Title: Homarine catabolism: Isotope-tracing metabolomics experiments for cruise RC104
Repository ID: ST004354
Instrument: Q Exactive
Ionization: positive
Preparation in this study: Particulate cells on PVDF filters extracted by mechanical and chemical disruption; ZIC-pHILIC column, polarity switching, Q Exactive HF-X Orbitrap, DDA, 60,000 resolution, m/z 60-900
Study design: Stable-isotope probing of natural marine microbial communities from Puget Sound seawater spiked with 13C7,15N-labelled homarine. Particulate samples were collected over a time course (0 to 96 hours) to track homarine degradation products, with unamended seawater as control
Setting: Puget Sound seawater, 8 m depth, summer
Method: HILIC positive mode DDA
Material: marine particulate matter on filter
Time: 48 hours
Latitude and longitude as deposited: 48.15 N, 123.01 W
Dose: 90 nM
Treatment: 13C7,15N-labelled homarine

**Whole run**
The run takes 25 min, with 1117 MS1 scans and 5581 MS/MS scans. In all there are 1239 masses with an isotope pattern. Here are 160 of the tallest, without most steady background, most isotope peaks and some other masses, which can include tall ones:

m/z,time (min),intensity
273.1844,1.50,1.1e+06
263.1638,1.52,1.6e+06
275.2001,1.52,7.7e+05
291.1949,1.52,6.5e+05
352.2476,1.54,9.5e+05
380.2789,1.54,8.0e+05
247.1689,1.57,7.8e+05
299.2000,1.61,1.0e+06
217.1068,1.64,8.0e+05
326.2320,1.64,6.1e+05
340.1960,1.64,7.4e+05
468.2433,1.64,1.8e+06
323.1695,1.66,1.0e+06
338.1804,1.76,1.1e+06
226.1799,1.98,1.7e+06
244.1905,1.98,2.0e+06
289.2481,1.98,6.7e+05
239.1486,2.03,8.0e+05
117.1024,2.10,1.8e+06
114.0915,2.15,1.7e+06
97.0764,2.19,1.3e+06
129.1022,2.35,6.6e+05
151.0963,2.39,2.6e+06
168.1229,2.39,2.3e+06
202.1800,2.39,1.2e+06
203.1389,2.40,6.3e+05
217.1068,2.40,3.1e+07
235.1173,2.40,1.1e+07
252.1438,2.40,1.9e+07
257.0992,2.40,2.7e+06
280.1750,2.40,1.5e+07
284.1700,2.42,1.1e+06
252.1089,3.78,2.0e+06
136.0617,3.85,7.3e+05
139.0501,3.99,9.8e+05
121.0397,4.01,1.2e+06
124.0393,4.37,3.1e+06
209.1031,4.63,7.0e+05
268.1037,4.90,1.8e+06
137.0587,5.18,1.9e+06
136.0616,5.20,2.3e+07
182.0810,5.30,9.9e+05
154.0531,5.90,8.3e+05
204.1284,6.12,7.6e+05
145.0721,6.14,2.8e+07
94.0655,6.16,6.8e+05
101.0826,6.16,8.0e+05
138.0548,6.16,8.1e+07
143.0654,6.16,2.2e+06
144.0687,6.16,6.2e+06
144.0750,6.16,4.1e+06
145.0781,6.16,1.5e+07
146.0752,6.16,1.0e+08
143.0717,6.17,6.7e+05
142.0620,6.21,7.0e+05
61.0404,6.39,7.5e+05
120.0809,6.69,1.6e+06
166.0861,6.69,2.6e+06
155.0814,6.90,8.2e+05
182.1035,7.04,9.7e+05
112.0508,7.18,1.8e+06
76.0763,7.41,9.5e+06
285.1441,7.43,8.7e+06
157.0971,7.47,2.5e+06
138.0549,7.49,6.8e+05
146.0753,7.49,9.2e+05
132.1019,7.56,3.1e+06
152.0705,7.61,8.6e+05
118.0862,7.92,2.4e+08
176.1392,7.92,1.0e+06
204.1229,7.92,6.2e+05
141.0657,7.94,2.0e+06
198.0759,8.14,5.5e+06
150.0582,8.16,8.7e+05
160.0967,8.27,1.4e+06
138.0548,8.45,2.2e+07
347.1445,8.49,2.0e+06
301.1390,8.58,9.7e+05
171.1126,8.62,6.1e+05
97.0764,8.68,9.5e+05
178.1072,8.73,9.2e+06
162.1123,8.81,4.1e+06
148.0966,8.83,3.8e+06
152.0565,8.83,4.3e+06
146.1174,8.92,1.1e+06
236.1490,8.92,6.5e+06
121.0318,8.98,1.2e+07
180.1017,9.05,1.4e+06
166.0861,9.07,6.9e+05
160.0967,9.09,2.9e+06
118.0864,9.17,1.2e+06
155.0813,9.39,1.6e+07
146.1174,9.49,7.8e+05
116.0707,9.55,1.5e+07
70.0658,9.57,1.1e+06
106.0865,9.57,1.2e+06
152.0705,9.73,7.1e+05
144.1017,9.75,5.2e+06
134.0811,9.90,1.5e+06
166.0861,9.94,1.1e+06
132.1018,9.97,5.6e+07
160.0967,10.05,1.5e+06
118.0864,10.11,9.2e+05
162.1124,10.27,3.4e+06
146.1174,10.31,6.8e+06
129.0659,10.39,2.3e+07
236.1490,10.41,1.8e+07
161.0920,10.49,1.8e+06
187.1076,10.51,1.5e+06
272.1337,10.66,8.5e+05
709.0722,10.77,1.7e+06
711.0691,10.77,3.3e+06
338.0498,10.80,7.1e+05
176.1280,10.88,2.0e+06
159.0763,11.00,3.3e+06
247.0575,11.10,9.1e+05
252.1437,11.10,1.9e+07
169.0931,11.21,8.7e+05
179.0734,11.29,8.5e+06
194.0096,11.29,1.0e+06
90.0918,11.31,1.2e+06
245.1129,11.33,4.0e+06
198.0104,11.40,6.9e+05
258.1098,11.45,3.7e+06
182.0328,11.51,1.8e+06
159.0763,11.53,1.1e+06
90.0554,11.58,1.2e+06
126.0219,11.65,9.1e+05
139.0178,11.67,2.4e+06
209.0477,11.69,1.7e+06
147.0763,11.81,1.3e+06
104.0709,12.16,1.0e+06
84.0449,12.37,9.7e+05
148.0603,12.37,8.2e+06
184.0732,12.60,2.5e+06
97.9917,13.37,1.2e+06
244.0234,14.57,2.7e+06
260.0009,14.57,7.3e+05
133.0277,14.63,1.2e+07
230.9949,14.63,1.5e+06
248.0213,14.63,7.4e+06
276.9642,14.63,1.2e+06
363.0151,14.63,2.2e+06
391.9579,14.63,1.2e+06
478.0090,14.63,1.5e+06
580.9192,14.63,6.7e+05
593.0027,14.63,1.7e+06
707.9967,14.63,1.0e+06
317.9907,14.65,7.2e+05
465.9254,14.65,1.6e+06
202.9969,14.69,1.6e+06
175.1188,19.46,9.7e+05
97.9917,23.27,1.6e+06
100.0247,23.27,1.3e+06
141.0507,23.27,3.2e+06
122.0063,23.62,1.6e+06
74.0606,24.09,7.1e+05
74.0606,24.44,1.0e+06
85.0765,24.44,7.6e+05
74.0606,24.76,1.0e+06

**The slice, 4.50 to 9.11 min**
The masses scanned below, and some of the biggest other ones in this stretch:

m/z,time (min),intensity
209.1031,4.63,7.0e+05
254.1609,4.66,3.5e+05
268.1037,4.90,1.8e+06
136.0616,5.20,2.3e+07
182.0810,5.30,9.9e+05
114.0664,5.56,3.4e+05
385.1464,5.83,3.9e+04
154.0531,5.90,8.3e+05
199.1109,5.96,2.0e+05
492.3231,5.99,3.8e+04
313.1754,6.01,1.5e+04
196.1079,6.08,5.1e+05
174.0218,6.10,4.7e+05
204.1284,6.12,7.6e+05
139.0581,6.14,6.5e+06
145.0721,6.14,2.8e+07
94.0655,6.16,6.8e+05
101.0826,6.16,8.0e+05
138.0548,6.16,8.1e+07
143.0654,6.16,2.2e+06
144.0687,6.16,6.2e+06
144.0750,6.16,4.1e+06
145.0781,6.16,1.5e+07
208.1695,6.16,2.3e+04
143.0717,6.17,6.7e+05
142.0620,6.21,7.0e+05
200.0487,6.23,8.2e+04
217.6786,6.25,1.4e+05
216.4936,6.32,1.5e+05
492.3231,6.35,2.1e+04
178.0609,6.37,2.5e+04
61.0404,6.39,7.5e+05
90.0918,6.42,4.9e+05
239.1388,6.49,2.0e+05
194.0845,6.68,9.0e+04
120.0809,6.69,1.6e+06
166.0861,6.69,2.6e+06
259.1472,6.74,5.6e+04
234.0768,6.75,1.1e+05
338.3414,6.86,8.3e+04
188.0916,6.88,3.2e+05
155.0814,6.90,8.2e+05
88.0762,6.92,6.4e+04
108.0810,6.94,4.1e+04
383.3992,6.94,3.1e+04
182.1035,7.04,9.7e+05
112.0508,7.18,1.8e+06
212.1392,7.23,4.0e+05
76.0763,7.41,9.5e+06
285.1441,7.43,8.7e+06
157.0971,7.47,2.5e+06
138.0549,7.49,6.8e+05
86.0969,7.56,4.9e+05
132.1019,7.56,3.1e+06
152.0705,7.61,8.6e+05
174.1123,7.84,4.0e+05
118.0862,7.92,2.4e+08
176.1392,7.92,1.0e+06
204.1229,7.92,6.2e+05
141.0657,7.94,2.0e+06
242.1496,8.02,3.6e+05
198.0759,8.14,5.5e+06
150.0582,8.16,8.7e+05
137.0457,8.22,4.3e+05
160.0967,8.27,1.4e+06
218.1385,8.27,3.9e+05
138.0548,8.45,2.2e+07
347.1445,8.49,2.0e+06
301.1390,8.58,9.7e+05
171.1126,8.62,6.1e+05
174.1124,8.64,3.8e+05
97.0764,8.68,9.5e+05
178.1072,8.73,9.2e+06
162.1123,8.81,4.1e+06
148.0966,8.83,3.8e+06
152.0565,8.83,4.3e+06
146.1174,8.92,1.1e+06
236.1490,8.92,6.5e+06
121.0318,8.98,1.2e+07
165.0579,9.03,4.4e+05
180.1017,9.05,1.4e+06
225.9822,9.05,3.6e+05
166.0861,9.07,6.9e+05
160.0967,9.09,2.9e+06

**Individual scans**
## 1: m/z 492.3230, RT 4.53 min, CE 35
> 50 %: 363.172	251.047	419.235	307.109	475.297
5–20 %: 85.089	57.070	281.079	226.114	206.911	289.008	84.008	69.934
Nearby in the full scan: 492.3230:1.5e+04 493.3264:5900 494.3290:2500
Composition C28H47NO4P+; not identified further.

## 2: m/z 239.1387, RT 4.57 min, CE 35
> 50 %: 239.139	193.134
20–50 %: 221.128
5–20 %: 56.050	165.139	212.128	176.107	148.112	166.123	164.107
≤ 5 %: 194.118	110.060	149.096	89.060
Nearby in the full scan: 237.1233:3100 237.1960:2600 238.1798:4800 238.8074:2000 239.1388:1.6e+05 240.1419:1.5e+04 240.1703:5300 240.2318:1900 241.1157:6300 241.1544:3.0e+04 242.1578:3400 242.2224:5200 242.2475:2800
Composition C12H19N2O3+; not identified further. Likely class: Carboxylic acids and derivatives.
Annotated peaks: 56.050 C3H6N+; 110.060 C6H8NO+; 148.112 C10H14N+ (loss of C2H5NO3); 149.096 C10H13O+ (loss of C2H6N2O2); 164.107 C10H14NO+ (loss of C2H5NO2); 165.139 C10H17N2+ (loss of C2H2O3); 166.123 C10H16NO+ (loss of C2H3NO2); 176.107 C11H14NO+ (loss of CH5NO2); 193.134 C11H17N2O+ (loss of CH2O2); 194.118 C11H16NO2+ (loss of CH3NO); 212.128 C11H18NO3+ (loss of HCN); 221.128 C12H17N2O2+ (loss of H2O); 239.139 precursor

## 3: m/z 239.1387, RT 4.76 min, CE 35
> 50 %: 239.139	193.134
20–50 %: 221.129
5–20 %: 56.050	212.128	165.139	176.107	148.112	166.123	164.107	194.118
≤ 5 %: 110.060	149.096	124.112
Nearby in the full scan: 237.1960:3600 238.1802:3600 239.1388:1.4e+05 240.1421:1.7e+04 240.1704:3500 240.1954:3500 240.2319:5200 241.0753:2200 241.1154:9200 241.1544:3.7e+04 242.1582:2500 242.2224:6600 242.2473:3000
Composition C12H19N2O3+; not identified further. Likely class: Carboxylic acids and derivatives.
Annotated peaks: 56.050 C3H6N+; 110.060 C6H8NO+; 148.112 C10H14N+ (loss of C2H5NO3); 149.096 C10H13O+ (loss of C2H6N2O2); 164.107 C10H14NO+ (loss of C2H5NO2); 165.139 C10H17N2+ (loss of C2H2O3); 166.123 C10H16NO+ (loss of C2H3NO2); 176.107 C11H14NO+ (loss of CH5NO2); 193.134 C11H17N2O+ (loss of CH2O2); 194.118 C11H16NO2+ (loss of CH3NO); 212.128 C11H18NO3+ (loss of HCN); 221.129 C12H17N2O2+ (loss of H2O); 239.139 precursor

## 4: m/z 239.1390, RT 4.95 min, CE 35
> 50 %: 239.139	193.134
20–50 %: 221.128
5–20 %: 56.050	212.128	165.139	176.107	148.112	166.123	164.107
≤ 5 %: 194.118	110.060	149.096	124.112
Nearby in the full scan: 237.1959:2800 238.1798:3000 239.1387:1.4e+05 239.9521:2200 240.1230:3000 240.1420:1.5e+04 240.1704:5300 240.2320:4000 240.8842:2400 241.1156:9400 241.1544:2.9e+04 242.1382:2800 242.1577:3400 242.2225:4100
Composition C12H19N2O3+; not identified further. Likely class: Carboxylic acids and derivatives.
Annotated peaks: 56.050 C3H6N+; 110.060 C6H8NO+; 148.112 C10H14N+ (loss of C2H5NO3); 164.107 C10H14NO+ (loss of C2H5NO2); 165.139 C10H17N2+ (loss of C2H2O3); 166.123 C10H16NO+ (loss of C2H3NO2); 176.107 C11H14NO+ (loss of CH5NO2); 193.134 C11H17N2O+ (loss of CH2O2); 194.118 C11H16NO2+ (loss of CH3NO); 212.128 C11H18NO3+ (loss of HCN); 221.128 C12H17N2O2+ (loss of H2O); 239.139 precursor

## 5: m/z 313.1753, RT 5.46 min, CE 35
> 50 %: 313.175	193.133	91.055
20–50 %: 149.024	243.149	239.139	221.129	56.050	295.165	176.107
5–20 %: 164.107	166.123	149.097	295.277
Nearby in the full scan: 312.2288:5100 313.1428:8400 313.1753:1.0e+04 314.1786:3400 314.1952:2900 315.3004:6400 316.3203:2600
Best ion formula, uncertain: C15H25N2O5+.
Annotated peaks: 56.050 C3H6N+; 91.055 C7H7+; 149.024 C8H5O3+; 149.097 C10H13O+; 164.107 C10H14NO+; 166.123 C10H16NO+; 176.107 C11H14NO+; 193.133 C11H17N2O+; 221.129 C12H17N2O2+ (loss of C3H8O3); 239.139 C12H19N2O3+ (loss of C3H6O2); 295.165 C15H23N2O4+ (loss of H2O); 313.175 precursor

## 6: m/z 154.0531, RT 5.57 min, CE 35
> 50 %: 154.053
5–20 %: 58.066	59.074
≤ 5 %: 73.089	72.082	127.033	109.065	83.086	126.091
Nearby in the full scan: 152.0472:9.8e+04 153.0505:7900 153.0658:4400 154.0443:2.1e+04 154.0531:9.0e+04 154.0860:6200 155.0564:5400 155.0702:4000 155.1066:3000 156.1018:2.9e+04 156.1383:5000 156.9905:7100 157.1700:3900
Unknown.

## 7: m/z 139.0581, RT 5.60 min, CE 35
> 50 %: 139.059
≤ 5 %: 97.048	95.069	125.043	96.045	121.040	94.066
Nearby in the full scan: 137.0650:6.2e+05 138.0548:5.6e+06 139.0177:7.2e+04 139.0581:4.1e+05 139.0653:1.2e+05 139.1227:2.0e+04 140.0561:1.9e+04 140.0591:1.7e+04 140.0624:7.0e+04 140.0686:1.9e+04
Neutral losses: C2H2O to 97.048, CO2 to 95.069.

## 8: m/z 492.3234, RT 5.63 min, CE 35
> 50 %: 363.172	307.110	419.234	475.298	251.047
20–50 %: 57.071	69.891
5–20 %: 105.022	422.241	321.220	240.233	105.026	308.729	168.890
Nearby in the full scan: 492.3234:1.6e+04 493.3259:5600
Likely formula C28H43O4P ([M+NH4]+, ion C28H47NO4P+).
Structure candidates for C28H43O4P [M+NH4]+, most likely first: bis(2,4-ditert-butylphenyl) hydrogen phosphate, CC(C)(C)c1ccc(OP(=O)(O)Oc2ccc(C(C)(C)C)cc2C(C)(C)C)c(C(C)(C)C)c1: 62%; something else: 38%
Annotated peaks: 57.071 C4H9+; 240.233 C15H30NO+; 251.047 C12H12O4P+; 307.110 C16H20O4P+; 321.220 C16H34O4P+; 363.172 C20H28O4P+; 475.298 C28H44O4P+ (loss of NH3)

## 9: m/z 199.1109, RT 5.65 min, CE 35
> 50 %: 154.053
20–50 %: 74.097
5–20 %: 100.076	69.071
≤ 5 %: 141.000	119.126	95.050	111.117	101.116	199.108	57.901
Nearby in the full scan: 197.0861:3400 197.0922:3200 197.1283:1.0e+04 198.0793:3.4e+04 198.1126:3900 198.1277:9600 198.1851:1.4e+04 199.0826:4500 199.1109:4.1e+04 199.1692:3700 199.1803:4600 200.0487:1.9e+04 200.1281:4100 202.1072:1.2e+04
Neutral losses: C2H7N to 154.053.

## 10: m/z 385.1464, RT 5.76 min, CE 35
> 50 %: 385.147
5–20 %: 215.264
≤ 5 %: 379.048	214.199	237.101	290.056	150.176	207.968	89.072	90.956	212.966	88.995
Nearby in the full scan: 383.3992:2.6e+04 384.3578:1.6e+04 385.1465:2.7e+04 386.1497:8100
Composition C16H26NaO9+; not identified further. Another ion of the same compound would help confirm this.

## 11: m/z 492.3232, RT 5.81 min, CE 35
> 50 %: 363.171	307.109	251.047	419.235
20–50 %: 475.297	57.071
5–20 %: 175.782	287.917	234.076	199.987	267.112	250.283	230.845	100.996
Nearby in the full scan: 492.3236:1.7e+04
Likely formula C28H43O4P ([M+NH4]+, ion C28H47NO4P+).

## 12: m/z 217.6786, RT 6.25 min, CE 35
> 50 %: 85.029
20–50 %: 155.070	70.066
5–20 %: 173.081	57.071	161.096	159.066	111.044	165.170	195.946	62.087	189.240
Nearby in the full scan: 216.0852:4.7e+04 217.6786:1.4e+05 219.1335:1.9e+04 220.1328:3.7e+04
No annotation.

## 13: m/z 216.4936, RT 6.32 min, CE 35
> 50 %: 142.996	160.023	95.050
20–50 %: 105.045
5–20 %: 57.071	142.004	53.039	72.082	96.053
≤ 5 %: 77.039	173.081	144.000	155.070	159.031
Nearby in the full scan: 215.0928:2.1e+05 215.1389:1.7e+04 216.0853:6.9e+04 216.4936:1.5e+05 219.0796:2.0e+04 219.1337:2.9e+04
Unassigned.

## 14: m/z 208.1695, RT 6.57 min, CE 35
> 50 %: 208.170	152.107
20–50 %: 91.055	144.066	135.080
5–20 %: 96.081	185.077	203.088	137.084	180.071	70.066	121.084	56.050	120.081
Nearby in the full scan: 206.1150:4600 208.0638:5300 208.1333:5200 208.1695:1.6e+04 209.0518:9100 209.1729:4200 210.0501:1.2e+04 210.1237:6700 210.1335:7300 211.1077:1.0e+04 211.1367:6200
Composition C13H22NO+; not identified further.
Structure candidates for C13H21NO [M+H]+, most likely first: 4-[2-(tert-butylamino)ethyl]-2-methylphenol, Cc1cc(CCNC(C)(C)C)ccc1O: 16%; 4-[3-(tert-butylamino)propyl]phenol, CC(C)(C)NCCCc1ccc(O)cc1: 3%; something else: 81%
Annotated peaks: 56.050 C3H6N+; 70.066 C4H8N+; 91.055 C7H7+; 96.081 C6H10N+; 120.081 C8H10N+ (loss of C5H12O); 135.080 C9H11O+ (loss of C4H11N); 137.084 C8H11NO+•; 152.107 C9H14NO+ (loss of C4H8); 208.170 precursor

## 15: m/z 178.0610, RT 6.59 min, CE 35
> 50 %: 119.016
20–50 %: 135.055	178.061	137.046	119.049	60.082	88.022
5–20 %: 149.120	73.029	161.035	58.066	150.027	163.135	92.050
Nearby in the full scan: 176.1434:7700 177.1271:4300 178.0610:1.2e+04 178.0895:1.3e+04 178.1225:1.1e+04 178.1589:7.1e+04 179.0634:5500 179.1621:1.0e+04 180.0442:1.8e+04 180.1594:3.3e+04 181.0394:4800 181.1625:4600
Neutral losses: HNCO to 135.055. Small ions: 161.035 C8H5N2O2+, 137.046 C5H5N4O+, 92.050 C6H6N+, 73.029 C3H5O2+. The spectrum may be mixed.

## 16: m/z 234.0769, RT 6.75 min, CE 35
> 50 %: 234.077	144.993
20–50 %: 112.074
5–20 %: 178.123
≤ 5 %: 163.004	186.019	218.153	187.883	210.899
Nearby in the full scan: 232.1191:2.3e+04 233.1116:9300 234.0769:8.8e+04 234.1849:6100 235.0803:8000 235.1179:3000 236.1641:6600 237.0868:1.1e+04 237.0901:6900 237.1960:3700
Tentatively C[N+](C)(CCO)CCCS(=O)(=O)[O-] (C7H17NO4S, [M+Na]+).
Structure candidates for C7H17NO4S [M+Na]+, most likely first: C[N+](C)(CCO)CCCS(=O)(=O)[O-]: 54%; something else: 46%
Annotated peaks: 112.074 C4H11NNaO+; 144.993 C3H6NaO3S+ (loss of C4H11NO); 163.004 C3H8NaO4S+ (loss of C4H9N); 234.077 precursor

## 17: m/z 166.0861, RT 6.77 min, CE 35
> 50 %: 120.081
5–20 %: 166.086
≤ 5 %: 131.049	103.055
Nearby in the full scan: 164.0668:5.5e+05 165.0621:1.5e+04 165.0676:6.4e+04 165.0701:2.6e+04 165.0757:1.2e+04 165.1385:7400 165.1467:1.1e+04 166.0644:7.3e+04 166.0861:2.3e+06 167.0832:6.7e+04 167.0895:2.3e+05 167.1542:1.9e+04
Neutral formula C9H11NO2 ([M+H]+); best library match Phenylalanine, SMILES C(c1ccccc1)C(N)C(=O)O. No standard was run, so an isomer is possible.
Annotated peaks: 103.055 C8H7+ (loss of CH5NO2); 120.081 C8H10N+ (loss of CH2O2); 131.049 C9H7O+ (loss of H2O + NH3); 166.086 precursor

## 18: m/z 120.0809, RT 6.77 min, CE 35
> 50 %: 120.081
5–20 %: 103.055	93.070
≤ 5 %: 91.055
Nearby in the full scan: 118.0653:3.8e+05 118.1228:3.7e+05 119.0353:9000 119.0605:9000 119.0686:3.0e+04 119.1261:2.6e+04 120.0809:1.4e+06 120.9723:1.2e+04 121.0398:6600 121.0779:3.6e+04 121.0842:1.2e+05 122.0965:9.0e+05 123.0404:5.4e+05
Elutes with scan 17, which has this ion among its fragments, so it may be a piece broken off in the ion source. Going by this scan only: Composition C8H10N+; not identified further. May be an in-source fragment.
Annotated peaks: 91.055 C7H7+ (loss of CH3N); 93.070 C7H9+ (loss of HCN); 103.055 C8H7+ (loss of NH3); 120.081 precursor

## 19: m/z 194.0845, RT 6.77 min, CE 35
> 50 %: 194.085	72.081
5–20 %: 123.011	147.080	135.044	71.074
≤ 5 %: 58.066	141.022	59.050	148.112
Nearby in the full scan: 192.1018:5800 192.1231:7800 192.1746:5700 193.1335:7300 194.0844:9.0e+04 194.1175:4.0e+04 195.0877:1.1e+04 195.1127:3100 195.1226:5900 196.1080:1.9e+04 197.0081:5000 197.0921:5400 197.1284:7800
Best ion formula, uncertain: C7H16NO3S+.
Annotated peaks: 58.066 C3H8N+; 72.081 C4H10N+; 123.011 C3H7O3S+ (loss of C4H9N); 194.085 precursor

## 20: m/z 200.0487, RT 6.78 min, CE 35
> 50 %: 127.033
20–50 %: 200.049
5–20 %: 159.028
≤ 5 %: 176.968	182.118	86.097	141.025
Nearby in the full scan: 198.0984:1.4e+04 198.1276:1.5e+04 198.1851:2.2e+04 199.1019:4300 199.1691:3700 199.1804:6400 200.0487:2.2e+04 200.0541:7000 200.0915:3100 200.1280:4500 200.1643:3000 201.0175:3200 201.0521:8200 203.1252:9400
Unknown.

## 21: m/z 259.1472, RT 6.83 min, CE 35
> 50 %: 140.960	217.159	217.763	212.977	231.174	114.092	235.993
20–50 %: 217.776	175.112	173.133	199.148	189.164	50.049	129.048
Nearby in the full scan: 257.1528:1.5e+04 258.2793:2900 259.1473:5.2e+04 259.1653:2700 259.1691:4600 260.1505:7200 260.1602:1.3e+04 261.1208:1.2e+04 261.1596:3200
Small ions: 114.092 C6H12NO+.

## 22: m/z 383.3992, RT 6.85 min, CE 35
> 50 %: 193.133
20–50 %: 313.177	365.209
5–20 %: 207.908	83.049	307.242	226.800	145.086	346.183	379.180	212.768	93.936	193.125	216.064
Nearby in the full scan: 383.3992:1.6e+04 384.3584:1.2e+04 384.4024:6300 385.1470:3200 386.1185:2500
Small ions: 145.086 C7H13O3+, 83.049 C5H7O+.

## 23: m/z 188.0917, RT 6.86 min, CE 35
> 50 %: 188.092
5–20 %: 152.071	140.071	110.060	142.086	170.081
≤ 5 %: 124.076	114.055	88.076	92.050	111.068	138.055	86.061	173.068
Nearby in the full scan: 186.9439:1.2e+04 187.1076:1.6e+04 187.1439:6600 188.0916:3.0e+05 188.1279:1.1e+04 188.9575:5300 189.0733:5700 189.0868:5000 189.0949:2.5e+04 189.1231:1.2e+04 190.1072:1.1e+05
Likely formula C8H13NO4 ([M+H]+, ion C8H14NO4+).
Structure candidates for C8H13NO4 [M+H]+, most likely first: COC1=C(N)CC(O)(CO)CC1=O: 48%; something else: 52%
Annotated peaks: 86.061 C4H8NO+; 88.076 C4H10NO+; 92.050 C6H6N+; 110.060 C6H8NO+ (loss of C2H6O3); 114.055 C5H8NO2+ (loss of C3H6O2); 124.076 C7H10NO+ (loss of CH2O2 + H2O); 138.055 C7H8NO2+; 140.071 C7H10NO2+ (loss of CH4O2); 142.086 C7H12NO2+ (loss of CH2O2); 152.071 C8H10NO2+ (loss of 2 H2O); 170.081 C8H12NO3+ (loss of H2O); 188.092 precursor

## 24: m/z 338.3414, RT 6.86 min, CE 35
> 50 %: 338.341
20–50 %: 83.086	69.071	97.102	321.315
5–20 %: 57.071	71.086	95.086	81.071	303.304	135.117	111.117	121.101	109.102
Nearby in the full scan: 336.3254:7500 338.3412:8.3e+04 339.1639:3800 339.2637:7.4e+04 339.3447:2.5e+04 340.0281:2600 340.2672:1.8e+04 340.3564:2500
Likely the lipid FA 22:1 amide (C22H43NO, [M+H]+).
Annotated peaks: 57.071 C4H9+; 69.071 C5H9+; 71.086 C5H11+; 81.071 C6H9+; 83.086 C6H11+; 95.086 C7H11+; 97.102 C7H13+; 109.102 C8H13+; 111.117 C8H15+; 121.101 C9H13+; 135.117 C10H15+; 321.315 C22H41O+ (loss of NH3); 338.341 precursor

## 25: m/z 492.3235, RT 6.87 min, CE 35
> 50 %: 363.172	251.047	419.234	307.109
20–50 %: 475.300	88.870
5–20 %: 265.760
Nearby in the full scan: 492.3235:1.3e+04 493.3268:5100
Likely formula C28H43O4P ([M+NH4]+, ion C28H47NO4P+).
Structure candidates for C28H43O4P [M+NH4]+, most likely first: bis(2,4-ditert-butylphenyl) hydrogen phosphate, CC(C)(C)c1ccc(OP(=O)(O)Oc2ccc(C(C)(C)C)cc2C(C)(C)C)c(C(C)(C)C)c1: 54%; bis(2,6-ditert-butylphenyl) hydrogen phosphate, CC(C)(C)c1cccc(C(C)(C)C)c1OP(=O)(O)Oc1c(C(C)(C)C)cccc1C(C)(C)C: 4%; bis(3,5-ditert-butylphenyl) hydrogen phosphate, CC(C)(C)c1cc(OP(=O)(O)Oc2cc(C(C)(C)C)cc(C(C)(C)C)c2)cc(C(C)(C)C)c1: 3%; something else: 39%
Annotated peaks: 251.047 C12H12O4P+; 363.172 C20H28O4P+; 419.234 C24H36O4P+ (loss of C4H11N); 475.300 C28H44O4P+ (loss of NH3)

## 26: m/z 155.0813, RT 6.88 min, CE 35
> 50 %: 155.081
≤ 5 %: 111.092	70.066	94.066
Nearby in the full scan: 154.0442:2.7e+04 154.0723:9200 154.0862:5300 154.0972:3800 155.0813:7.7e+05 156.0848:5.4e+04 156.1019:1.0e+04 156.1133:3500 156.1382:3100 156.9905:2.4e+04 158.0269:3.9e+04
Likely formula C7H10N2O2 ([M+H]+, ion C7H11N2O2+).
Annotated peaks: 70.066 C4H8N+ (loss of C3H3NO2); 94.066 C6H8N+ (loss of CH3NO2); 111.092 C6H11N2+ (loss of CO2); 155.081 precursor

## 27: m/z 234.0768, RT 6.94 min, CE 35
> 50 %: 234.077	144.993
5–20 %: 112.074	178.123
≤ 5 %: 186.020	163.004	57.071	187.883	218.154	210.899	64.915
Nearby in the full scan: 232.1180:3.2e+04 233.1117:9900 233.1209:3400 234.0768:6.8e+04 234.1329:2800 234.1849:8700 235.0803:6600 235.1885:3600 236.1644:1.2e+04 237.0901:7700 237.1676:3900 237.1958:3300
Tentatively C[N+](C)(CCO)CCCS(=O)(=O)[O-] (C7H17NO4S, [M+Na]+).
Structure candidates for C7H17NO4S [M+Na]+, most likely first: C[N+](C)(CCO)CCCS(=O)(=O)[O-]: 54%; something else: 46%
Annotated peaks: 112.074 C4H11NNaO+; 144.993 C3H6NaO3S+ (loss of C4H11NO); 163.004 C3H8NaO4S+ (loss of C4H9N); 234.077 precursor

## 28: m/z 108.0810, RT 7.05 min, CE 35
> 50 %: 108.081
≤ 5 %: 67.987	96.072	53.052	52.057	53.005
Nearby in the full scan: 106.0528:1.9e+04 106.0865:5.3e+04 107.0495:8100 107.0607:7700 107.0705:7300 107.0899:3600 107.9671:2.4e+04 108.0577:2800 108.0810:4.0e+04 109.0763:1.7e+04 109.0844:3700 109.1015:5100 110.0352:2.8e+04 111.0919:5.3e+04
Best ion formula, uncertain: C7H10N+. A better scan would help confirm this.

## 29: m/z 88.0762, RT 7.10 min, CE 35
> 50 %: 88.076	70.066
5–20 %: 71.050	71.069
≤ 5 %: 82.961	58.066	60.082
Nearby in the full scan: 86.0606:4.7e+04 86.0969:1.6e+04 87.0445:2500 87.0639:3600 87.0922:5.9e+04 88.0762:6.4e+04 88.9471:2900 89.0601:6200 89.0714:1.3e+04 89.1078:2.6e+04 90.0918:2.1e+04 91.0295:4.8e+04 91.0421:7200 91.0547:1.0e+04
Neutral losses: H2O to 70.066. Small ions: 71.050 C4H7O+.

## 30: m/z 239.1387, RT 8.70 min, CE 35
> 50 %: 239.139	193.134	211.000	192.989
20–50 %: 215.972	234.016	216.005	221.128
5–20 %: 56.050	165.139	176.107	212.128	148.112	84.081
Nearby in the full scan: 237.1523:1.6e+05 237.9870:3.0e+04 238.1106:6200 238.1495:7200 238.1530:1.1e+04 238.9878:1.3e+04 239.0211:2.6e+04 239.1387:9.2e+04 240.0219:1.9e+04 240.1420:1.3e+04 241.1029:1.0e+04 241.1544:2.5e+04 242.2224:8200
Best ion formula, uncertain: C12H19N2O3+.

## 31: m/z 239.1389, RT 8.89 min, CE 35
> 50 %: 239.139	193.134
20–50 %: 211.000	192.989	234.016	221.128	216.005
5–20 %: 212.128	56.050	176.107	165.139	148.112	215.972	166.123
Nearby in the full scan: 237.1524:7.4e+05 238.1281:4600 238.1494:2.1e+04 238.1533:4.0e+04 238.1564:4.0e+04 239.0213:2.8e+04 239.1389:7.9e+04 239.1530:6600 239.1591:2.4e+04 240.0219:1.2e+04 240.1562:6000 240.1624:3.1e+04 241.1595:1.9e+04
Best ion formula, uncertain: C12H19N2O3+.
Annotated peaks: 56.050 C3H6N+; 148.112 C10H14N+ (loss of C2H5NO3); 165.139 C10H17N2+ (loss of C2H2O3); 166.123 C10H16NO+ (loss of C2H3NO2); 176.107 C11H14NO+ (loss of CH5NO2); 193.134 C11H17N2O+ (loss of CH2O2); 212.128 C11H18NO3+ (loss of HCN); 221.128 C12H17N2O2+ (loss of H2O); 239.139 precursor

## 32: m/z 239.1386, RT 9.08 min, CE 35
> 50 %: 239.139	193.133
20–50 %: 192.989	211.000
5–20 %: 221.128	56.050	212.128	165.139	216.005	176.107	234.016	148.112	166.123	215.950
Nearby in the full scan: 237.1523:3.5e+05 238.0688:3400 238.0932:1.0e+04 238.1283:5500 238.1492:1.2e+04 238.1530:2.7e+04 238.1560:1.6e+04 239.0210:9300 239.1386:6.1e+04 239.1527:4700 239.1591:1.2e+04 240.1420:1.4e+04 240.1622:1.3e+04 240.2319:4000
Best ion formula, uncertain: C12H19N2O3+.
Annotated peaks: 56.050 C3H6N+; 148.112 C10H14N+ (loss of C2H5NO3); 165.139 C10H17N2+ (loss of C2H2O3); 166.123 C10H16NO+ (loss of C2H3NO2); 176.107 C11H14NO+ (loss of CH5NO2); 193.133 C11H17N2O+ (loss of CH2O2); 212.128 C11H18NO3+ (loss of HCN); 221.128 C12H17N2O2+ (loss of H2O); 239.139 precursor

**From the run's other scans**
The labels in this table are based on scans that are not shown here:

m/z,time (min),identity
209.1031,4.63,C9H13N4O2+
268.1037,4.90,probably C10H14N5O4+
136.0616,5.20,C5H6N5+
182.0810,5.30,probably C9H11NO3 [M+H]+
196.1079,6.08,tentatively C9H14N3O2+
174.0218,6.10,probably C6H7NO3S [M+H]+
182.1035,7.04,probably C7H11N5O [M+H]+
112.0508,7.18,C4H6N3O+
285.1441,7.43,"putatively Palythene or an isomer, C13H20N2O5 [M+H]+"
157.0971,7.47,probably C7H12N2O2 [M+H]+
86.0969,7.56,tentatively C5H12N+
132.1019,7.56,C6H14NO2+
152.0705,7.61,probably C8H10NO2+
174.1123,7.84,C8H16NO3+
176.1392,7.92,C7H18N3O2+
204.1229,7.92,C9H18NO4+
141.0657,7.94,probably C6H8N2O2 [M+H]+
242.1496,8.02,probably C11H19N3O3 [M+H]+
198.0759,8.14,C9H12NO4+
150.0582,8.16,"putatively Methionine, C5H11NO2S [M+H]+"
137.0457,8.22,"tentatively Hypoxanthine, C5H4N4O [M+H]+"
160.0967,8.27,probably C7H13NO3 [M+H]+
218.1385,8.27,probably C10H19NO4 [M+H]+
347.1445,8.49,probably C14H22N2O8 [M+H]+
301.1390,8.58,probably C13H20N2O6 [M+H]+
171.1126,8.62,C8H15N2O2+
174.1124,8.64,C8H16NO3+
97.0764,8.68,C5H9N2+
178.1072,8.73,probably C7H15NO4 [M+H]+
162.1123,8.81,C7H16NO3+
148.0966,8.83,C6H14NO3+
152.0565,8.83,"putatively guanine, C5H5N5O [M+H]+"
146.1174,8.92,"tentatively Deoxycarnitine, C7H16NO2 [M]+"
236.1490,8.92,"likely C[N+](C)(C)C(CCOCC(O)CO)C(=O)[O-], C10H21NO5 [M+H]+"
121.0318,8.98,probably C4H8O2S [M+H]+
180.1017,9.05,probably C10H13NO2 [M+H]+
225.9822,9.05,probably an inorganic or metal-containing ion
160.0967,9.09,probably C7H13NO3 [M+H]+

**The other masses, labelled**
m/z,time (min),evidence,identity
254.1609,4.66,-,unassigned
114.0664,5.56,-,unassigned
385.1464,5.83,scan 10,probably C16H26NaO9+
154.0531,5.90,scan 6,unassigned
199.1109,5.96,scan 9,unassigned
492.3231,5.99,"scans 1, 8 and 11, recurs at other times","probably C28H43O4P [M+NH4]+ (perhaps background, or a peak's tail)"
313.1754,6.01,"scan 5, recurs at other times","tentatively C15H25N2O5+ (perhaps background, or a peak's tail)"
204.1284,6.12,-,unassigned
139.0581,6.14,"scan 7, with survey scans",probably an isotope peak of 138.0548
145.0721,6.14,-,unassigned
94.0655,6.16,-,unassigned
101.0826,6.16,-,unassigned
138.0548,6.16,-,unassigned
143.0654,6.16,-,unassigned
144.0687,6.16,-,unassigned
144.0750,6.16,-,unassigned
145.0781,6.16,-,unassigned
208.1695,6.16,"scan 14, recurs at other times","C13H22NO+ (perhaps background, or a peak's tail)"
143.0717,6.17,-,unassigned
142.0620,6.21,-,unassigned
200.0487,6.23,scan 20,unassigned
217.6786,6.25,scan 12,unassigned
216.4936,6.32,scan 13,unassigned
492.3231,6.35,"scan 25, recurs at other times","probably C28H43O4P [M+NH4]+ (perhaps background, or a peak's tail)"
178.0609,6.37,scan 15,unassigned
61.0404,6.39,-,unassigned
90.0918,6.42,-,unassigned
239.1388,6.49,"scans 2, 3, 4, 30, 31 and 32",C12H19N2O3+
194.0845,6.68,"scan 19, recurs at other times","tentatively C7H16NO3S+ (perhaps background, or a peak's tail)"
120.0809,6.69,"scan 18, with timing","C8H10N+, probably an in-source fragment of the molecule that gives 166.0861 (putatively Phenylalanine)"
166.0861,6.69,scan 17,"putatively Phenylalanine, C9H11NO2 [M+H]+"
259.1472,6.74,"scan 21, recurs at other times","unassigned (perhaps background, or a peak's tail)"
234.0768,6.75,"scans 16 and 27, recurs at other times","tentatively C[N+](C)(CCO)CCCS(=O)(=O)[O-], C7H17NO4S [M+Na]+, usually a lab contaminant (perhaps background, or a peak's tail)"
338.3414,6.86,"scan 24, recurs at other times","likely FA 22:1 amide, C22H43NO [M+H]+, usually a lab contaminant (perhaps background, or a peak's tail)"
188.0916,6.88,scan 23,probably C8H13NO4 [M+H]+
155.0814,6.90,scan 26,probably C7H10N2O2 [M+H]+
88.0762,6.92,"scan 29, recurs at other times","unassigned (perhaps background, or a peak's tail)"
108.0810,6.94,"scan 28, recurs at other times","tentatively C7H10N+ (perhaps background, or a peak's tail)"
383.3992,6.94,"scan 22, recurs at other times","unassigned (perhaps background, or a peak's tail)"
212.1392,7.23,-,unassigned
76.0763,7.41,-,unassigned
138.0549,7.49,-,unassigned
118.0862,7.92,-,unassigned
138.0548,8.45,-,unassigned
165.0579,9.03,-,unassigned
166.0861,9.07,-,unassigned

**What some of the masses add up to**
- At 6.69 min, 2 masses probably come from one molecule, putatively Phenylalanine (C9H11NO2): 166.0861 [M+H]+ and 120.0809 fragment.